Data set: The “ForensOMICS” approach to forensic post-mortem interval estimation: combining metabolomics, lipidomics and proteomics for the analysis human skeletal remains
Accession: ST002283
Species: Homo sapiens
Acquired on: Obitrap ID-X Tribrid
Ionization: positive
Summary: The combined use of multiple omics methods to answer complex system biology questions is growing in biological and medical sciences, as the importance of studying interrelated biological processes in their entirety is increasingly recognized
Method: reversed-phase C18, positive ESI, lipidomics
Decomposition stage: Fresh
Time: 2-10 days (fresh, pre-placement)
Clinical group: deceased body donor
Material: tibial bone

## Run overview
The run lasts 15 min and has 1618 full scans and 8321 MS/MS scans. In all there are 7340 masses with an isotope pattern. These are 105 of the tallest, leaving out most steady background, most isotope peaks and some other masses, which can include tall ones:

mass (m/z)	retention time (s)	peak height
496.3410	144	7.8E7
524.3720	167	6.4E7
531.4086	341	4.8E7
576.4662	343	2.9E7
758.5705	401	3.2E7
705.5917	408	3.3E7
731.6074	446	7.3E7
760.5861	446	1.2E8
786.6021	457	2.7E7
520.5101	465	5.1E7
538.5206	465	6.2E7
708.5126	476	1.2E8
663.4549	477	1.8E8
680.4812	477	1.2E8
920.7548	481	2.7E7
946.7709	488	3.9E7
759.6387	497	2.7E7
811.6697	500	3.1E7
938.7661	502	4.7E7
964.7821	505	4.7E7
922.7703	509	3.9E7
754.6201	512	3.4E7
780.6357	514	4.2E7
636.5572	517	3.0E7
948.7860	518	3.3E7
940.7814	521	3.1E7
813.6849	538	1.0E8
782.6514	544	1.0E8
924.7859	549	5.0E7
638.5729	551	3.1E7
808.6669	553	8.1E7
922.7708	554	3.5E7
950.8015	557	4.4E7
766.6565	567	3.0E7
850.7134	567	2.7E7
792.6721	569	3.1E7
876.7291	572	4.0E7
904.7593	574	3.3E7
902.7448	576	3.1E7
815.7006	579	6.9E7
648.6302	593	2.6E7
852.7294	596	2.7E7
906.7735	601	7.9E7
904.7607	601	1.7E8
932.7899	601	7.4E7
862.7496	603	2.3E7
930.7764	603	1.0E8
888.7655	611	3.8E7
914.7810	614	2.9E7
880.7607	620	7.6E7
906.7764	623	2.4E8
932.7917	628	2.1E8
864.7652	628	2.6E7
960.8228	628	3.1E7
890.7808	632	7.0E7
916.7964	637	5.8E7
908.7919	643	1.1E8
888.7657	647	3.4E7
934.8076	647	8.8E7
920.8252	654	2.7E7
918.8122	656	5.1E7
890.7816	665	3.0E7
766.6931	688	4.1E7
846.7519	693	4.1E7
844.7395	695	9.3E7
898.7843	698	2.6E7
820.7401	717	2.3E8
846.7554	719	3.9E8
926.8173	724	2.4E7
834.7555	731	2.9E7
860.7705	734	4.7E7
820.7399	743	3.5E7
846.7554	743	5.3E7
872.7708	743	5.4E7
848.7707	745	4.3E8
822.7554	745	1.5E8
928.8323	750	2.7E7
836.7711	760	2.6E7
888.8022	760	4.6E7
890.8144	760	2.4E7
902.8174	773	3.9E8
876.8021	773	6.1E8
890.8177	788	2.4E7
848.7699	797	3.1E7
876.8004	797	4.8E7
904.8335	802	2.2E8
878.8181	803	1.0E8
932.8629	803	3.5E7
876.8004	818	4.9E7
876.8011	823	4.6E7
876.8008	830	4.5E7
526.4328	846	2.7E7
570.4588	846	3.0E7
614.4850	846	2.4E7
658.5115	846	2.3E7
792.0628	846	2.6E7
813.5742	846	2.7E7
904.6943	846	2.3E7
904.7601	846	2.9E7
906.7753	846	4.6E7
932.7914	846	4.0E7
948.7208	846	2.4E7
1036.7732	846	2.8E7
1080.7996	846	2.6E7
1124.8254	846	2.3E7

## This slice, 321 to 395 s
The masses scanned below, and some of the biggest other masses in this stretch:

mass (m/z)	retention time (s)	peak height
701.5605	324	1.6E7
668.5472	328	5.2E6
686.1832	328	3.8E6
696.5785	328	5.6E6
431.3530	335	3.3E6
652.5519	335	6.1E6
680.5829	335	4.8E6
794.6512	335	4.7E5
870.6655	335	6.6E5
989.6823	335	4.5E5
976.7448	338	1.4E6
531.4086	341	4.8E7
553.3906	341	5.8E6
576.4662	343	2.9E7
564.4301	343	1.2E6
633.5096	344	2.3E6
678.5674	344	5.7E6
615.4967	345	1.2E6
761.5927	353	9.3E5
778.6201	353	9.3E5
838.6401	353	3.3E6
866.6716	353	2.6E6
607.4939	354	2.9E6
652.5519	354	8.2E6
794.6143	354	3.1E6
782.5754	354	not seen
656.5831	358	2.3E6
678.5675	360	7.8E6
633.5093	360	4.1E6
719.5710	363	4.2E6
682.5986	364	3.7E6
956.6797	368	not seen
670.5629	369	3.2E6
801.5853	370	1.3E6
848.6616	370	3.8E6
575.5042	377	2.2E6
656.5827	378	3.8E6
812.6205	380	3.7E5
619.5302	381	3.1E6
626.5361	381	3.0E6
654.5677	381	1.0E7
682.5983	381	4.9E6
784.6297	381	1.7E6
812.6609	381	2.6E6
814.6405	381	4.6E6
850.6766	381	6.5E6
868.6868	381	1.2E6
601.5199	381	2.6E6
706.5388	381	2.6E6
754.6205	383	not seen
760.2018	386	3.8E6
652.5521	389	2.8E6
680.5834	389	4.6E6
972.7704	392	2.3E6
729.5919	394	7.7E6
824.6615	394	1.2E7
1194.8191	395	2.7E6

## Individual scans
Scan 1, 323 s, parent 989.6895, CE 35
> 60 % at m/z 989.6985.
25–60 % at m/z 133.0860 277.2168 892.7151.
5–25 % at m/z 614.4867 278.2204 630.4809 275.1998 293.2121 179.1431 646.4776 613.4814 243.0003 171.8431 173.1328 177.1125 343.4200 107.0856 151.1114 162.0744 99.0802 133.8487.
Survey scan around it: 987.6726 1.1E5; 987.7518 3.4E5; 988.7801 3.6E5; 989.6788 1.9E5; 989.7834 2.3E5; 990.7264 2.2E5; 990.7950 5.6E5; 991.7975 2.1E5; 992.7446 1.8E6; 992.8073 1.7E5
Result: Low-mass fragments fit 173.1328 C13H17+, 107.0856 C8H11+, 99.0802 C6H11O+.

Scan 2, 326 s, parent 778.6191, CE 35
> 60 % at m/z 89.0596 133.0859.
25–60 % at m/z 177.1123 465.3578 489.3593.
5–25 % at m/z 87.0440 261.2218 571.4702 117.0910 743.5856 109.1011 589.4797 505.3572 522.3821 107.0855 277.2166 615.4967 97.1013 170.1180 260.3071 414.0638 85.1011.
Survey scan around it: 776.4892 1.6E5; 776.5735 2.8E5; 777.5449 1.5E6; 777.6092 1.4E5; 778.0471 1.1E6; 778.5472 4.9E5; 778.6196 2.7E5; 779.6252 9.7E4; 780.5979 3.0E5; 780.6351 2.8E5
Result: Ion formula probably C46H84NO8+. Another ion of the same compound would help confirm this. The spectrum may be mixed.
Annotated peaks: 85.1011 C6H13+; 87.0440 C4H7O2+; 97.1013 C7H13+; 107.0855 C8H11+; 109.1011 C8H13+; 117.0910 C6H13O2+; 170.1180 C9H16NO2+; 261.2218 C18H29O+; 277.2166 C18H29O2+; 465.3578 C28H49O5+; 489.3593 C30H49O5+; 571.4702 C37H63O4+; 615.4967 C39H67O5+

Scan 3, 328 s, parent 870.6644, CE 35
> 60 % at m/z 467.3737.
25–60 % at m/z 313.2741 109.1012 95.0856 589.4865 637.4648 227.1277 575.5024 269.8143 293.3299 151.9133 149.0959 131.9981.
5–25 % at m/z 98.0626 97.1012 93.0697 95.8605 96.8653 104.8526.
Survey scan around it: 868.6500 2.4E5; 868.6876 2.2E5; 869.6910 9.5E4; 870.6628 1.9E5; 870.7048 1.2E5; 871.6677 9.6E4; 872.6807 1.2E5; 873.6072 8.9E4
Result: Low-mass fragments fit 149.0959 C10H13O+, 109.1012 C8H13+, 97.1012 C7H13+, 95.0856 C7H11+, 93.0697 C7H9+.

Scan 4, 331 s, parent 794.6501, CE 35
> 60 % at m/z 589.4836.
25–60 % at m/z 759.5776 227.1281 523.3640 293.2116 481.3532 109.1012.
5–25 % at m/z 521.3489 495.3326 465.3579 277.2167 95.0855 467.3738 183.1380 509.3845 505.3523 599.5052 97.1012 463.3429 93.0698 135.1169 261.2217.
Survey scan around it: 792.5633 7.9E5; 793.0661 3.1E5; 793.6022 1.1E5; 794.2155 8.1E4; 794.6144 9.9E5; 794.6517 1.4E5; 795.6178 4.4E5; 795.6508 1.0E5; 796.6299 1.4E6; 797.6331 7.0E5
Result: Ion formula probably C47H88NO8+. The spectrum may be mixed.
Annotated peaks: 93.0698 C7H9+; 95.0855 C7H11+; 97.1012 C7H13+; 109.1012 C8H13+; 183.1380 C11H19O2+; 227.1281 C12H19O4+; 261.2217 C18H29O+; 277.2167 C18H29O2+; 293.2116 C18H29O3+; 463.3429 C28H47O5+; 465.3579 C28H49O5+; 467.3738 C28H51O5+; 481.3532 C28H49O6+; 495.3326 C28H47O7+; 509.3845 C30H53O6+; 523.3640 C30H51O7+; 589.4836 C37H65O5+

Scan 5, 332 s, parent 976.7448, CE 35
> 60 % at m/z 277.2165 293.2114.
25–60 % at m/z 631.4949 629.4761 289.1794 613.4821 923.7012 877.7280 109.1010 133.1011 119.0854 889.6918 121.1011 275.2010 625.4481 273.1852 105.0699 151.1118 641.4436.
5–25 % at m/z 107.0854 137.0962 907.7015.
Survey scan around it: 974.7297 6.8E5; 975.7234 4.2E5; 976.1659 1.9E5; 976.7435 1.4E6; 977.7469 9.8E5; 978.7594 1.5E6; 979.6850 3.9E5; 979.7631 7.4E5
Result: Low-mass fragments fit 151.1118 C10H15O+, 137.0962 C9H13O+, 119.0854 C9H11+, 109.1010 C8H13+, 107.0854 C8H11+, 105.0699 C8H9+.

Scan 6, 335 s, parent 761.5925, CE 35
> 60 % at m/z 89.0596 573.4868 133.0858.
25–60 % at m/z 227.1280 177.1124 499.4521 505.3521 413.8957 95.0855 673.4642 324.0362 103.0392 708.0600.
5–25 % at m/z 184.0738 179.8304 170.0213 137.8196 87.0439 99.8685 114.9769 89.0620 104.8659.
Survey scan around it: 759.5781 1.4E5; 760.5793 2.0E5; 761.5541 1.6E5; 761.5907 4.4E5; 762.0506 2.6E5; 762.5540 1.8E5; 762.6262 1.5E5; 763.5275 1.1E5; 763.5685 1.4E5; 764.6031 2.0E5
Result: Low-mass fragments fit 103.0392 C4H7O3+, 95.0855 C7H11+, 89.0596 C4H9O2+, 87.0439 C4H7O2+. Commonly read as 89.0596 (polyethylene glycol unit), though other structures fit.

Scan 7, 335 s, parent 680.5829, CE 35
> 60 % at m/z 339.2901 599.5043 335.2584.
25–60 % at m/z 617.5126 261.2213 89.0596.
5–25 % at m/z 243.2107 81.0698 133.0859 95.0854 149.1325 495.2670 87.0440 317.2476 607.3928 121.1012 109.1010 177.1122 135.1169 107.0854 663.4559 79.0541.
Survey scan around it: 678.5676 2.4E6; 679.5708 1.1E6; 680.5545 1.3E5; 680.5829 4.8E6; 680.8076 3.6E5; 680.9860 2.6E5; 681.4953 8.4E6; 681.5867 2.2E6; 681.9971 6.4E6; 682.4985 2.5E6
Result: Likely formula C41H74O6 ([M+NH4]+, ion C41H78NO6+).
Annotated peaks: 79.0541 C6H7+; 81.0698 C6H9+; 87.0440 C4H7O2+; 95.0854 C7H11+; 107.0854 C8H11+; 109.1010 C8H13+; 149.1325 C11H17+; 243.2107 C18H27+; 261.2213 C18H29O+; 317.2476 C21H33O2+; 335.2584 C21H35O3+; 339.2901 C21H39O3+; 599.5043 C39H67O4+; 617.5126 C39H69O5+

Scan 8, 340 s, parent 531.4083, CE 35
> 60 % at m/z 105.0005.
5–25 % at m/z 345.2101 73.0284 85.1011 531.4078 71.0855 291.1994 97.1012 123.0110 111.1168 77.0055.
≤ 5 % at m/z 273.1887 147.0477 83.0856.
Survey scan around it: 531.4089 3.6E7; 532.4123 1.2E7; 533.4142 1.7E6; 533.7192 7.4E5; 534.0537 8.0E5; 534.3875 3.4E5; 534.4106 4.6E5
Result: The ion is C30H59O5S+. Class: Carboxylic acids and derivatives.
Annotated peaks: 71.0855 C5H11+; 73.0284 C3H5O2+; 77.0055 C2H5OS+; 85.1011 C6H13+; 97.1012 C7H13+; 105.0005 C3H5O2S+; 111.1168 C8H15+; 123.0110 C3H7O3S+; 273.1887 C15H29O2S+; 291.1994 C15H31O3S+; 345.2101 C18H33O4S+; 531.4078 C30H59O5S+ (precursor)

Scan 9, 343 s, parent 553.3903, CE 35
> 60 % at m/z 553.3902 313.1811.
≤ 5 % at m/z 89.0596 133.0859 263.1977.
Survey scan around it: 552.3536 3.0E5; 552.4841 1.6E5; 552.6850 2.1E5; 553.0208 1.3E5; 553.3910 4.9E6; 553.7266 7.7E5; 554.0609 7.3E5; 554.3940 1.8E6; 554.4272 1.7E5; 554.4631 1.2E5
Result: Likely formula C30H58O5S ([M+Na]+, ion C30H58NaO5S+). Class: Carboxylic acids and derivatives. Another ion of the same compound would help confirm this.
Annotated peaks: 313.1811 C15H30NaO3S+; 553.3902 C30H58NaO5S+ (precursor)

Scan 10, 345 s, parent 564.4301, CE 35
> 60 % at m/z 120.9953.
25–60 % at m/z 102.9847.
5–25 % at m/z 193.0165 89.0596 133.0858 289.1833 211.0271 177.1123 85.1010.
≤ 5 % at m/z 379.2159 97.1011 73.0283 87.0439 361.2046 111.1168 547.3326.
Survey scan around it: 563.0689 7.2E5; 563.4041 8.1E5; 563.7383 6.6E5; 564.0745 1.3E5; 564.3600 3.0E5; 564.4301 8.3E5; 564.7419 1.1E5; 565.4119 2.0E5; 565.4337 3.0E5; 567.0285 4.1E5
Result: The ion is C30H62NO6S+. Class: Carboxylic acids and derivatives.
Annotated peaks: 85.1010 C6H13+; 97.1011 C7H13+; 102.9847 C3H3O2S+; 120.9953 C3H5O3S+; 193.0165 C6H9O5S+; 211.0271 C6H11O6S+; 289.1833 C15H29O3S+; 379.2159 C18H35O6S+

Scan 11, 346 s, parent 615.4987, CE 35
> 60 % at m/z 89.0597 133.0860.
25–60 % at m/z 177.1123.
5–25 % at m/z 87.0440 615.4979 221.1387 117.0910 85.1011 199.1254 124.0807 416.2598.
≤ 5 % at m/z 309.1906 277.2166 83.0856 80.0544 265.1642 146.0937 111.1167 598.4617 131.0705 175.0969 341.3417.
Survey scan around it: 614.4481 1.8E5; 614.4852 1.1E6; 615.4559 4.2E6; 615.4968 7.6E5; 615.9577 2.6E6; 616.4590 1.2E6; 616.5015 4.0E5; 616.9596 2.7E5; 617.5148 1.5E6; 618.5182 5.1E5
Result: Ion formula probably C39H67O5+. Another ion of the same compound would help confirm this. The spectrum may be mixed.
Annotated peaks: 83.0856 C6H11+; 85.1011 C6H13+; 87.0440 C4H7O2+; 111.1167 C8H15+; 117.0910 C6H13O2+; 277.2166 C18H29O2+; 615.4979 C39H67O5+ (precursor)

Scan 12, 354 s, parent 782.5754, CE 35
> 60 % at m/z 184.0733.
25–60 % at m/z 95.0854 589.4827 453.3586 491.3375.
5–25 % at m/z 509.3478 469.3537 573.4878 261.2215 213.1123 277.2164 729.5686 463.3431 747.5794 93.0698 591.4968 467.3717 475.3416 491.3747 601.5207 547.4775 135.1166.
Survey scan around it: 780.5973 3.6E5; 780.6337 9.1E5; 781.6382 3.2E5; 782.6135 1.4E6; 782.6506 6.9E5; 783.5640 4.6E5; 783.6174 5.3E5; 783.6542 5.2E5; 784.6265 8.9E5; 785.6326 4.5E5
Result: Low-mass fragments fit 95.0854 C7H11+, 93.0698 C7H9+.

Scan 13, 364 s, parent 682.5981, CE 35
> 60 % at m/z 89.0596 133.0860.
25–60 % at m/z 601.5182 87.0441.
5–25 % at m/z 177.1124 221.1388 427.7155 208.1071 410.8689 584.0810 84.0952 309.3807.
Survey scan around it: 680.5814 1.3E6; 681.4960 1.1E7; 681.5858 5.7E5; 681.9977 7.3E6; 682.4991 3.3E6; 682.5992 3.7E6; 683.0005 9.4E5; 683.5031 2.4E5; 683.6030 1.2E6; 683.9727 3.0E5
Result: The ion is C41H80NO6+.
Annotated peaks: 87.0441 C4H7O2+; 601.5182 C39H69O4+

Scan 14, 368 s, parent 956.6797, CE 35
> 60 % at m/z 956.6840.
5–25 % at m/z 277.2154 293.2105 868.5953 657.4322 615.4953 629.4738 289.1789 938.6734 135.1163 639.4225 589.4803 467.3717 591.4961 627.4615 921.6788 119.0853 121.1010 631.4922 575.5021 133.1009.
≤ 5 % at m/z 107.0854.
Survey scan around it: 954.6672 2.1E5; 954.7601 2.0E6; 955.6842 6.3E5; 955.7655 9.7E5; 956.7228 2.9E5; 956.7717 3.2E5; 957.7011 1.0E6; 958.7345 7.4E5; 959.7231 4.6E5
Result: Low-mass fragments fit 119.0853 C9H11+, 107.0854 C8H11+.

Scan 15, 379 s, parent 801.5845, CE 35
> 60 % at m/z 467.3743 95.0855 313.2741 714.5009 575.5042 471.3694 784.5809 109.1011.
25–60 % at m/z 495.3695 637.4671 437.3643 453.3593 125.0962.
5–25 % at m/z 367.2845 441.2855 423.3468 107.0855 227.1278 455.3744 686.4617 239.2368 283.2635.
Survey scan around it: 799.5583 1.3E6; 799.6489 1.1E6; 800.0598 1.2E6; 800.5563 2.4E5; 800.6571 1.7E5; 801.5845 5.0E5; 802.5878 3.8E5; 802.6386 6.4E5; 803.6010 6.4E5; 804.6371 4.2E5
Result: Ion formula probably C46H82NaO9+.
Annotated peaks: 95.0855 C7H11+; 107.0855 C8H11+; 109.1011 C8H13+; 125.0962 C8H13O+; 227.1278 C12H19O4+; 239.2368 C16H31O+; 283.2635 C18H35O2+; 313.2741 C19H37O3+; 367.2845 C22H39O4+; 423.3468 C26H47O4+; 437.3643 C27H49O4+; 441.2855 C24H41O7+; 455.3744 C27H51O5+; 467.3743 C28H51O5+; 471.3694 C27H51O6+; 495.3695 C29H51O6+; 575.5042 C37H67O4+; 714.5009 C41H71NaO8+•; 784.5809 C46H81NaO8+•

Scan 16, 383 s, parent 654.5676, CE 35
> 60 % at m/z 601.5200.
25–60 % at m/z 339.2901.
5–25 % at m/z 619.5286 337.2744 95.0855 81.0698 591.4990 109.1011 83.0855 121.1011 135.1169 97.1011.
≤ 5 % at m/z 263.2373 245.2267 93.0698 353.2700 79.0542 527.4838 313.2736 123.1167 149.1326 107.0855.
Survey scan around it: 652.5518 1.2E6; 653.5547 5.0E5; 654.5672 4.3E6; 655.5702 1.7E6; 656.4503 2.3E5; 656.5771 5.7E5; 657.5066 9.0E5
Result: Likely formula C39H72O6 ([M+NH4]+, ion C39H76NO6+).
Annotated peaks: 81.0698 C6H9+; 83.0855 C6H11+; 93.0698 C7H9+; 95.0855 C7H11+; 97.1011 C7H13+; 109.1011 C8H13+; 245.2267 C18H29+; 263.2373 C18H31O+; 337.2744 C21H37O3+; 339.2901 C21H39O3+; 591.4990 C37H67O5+; 601.5200 C39H69O4+ loss of 2 H2O + NH3; 619.5286 C39H71O5+ loss of H2O + NH3

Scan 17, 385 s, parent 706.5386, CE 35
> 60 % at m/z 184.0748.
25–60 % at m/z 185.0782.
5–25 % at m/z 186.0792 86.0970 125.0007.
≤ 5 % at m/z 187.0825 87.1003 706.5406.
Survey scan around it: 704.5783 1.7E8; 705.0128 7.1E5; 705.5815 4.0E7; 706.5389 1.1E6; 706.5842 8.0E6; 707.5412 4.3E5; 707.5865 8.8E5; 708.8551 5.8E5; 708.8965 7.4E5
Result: Likely formula C38H76NO8P ([M+H]+, ion C38H77NO8P+). Class: Glycerophospholipids. A better scan would help confirm this. The spectrum may be mixed.
Annotated peaks: 86.0970 C5H12N+; 125.0007 C2H6O4P+; 184.0748 C12H10NO+; 706.5406 C38H77NO8P+ (precursor)

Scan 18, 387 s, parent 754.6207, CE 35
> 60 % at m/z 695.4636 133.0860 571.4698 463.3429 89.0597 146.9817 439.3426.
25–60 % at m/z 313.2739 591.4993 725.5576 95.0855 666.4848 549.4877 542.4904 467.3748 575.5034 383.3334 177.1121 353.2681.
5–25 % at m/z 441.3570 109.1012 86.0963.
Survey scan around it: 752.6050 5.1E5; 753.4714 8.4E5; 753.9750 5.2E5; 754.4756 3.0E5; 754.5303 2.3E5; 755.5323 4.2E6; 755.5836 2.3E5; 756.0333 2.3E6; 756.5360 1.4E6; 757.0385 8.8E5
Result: Ion formula probably C44H84NO8+. A better scan would help confirm this.
Annotated peaks: 95.0855 C7H11+; 109.1012 C8H13+; 313.2739 C19H37O3+; 353.2681 C21H37O4+; 439.3426 C26H47O5+; 441.3570 C26H49O5+; 467.3748 C28H51O5+; 549.4877 C35H65O4+; 575.5034 C37H67O4+; 591.4993 C37H67O5+

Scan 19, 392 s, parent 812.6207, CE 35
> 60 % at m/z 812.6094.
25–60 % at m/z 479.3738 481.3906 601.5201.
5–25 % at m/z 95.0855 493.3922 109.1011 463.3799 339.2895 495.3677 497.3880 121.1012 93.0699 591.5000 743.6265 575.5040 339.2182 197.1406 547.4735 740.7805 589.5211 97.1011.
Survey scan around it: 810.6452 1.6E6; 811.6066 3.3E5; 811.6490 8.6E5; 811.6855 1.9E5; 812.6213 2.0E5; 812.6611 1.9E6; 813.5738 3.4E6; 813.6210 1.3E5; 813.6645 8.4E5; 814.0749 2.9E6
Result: Low-mass fragments fit 109.1011 C8H13+, 97.1011 C7H13+, 95.0855 C7H11+, 93.0699 C7H9+. The spectrum may be mixed.

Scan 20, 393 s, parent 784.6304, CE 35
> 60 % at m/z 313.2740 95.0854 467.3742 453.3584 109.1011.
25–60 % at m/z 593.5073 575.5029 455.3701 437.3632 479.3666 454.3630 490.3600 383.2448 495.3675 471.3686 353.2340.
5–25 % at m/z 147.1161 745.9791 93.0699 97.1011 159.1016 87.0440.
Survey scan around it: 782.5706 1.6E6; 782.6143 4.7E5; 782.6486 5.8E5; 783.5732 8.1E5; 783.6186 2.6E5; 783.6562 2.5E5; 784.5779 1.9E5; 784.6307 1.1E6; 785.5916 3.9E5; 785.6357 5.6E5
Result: Low-mass fragments fit 159.1016 C8H15O3+, 147.1161 C11H15+, 109.1011 C8H13+, 97.1011 C7H13+, 95.0854 C7H11+, 93.0699 C7H9+, 87.0440 C4H7O2+.

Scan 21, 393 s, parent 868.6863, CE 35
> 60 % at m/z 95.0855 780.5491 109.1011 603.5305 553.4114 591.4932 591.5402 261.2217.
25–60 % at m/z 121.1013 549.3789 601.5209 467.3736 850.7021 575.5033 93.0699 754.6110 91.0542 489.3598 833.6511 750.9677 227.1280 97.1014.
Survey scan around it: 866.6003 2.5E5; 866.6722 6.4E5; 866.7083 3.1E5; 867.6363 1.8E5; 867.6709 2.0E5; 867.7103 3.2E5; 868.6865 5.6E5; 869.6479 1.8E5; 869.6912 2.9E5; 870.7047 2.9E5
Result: Low-mass fragments fit 109.1011 C8H13+, 97.1014 C7H13+, 95.0855 C7H11+, 93.0699 C7H9+, 91.0542 C7H7+. Commonly read as 91.0542 (benzyl or tropylium), though other structures fit.

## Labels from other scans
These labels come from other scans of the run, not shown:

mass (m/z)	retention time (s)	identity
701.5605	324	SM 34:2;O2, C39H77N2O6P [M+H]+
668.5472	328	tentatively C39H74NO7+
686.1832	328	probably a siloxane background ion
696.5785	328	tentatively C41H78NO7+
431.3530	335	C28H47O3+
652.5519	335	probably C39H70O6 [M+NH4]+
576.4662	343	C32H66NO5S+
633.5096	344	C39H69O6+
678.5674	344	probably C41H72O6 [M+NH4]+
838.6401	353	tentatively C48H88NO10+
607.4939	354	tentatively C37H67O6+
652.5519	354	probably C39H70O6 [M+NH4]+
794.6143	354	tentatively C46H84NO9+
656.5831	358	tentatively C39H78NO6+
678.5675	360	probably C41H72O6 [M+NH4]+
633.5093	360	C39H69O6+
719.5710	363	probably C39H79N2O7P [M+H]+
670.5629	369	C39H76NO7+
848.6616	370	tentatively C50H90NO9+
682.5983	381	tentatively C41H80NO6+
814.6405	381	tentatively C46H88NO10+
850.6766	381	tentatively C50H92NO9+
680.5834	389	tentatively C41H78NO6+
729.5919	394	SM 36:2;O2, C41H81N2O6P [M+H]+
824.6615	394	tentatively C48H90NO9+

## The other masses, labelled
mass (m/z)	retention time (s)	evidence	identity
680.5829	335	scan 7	probably C41H74O6 [M+NH4]+
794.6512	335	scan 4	tentatively C47H88NO8+ (the spectrum may be mixed)
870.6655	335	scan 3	unassigned
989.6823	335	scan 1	unassigned
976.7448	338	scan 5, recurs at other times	unassigned (perhaps background, or a peak's tail)
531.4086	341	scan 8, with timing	probably [M+H]+ of the molecule that gives 553.3906 (C30H58O5S)
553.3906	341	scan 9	probably C30H58O5S [M+Na]+
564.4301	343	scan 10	C30H62NO6S+
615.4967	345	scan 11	tentatively C39H67O5+ (the spectrum may be mixed)
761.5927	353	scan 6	unassigned
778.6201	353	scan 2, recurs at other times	tentatively C46H84NO8+ (the spectrum may be mixed) (perhaps background, or a peak's tail)
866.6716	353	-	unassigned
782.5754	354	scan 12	unassigned
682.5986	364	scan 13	C41H80NO6+
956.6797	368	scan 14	unassigned
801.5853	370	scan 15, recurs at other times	tentatively C46H82NaO9+ (perhaps background, or a peak's tail)
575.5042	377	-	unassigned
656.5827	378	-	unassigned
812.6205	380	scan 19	unassigned
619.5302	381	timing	probably [M+H-H2O]+ of the molecule that gives 654.5677 (C39H72O6)
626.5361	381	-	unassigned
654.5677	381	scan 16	probably C39H72O6 [M+NH4]+
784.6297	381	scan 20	unassigned
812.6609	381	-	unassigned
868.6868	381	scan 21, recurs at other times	unassigned (perhaps background, or a peak's tail)
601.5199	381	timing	probably [M+H-2H2O]+ of the molecule that gives 654.5677 (C39H72O6)
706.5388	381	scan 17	probably C38H76NO8P [M+H]+ (the spectrum may be mixed)
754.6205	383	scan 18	tentatively C44H84NO8+ (not in the survey scan, so doubtful)
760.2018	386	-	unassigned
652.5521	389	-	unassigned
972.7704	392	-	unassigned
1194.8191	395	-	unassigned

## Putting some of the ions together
- At 341 s, 2 masses probably come from one molecule, C30H58O5S: 553.3906 [M+Na]+ and 531.4086 [M+H]+.
- At 381 s, 3 masses probably come from one molecule, C39H72O6: 654.5677 [M+NH4]+, 619.5302 [M+H-H2O]+ and 601.5199 [M+H-2H2O]+.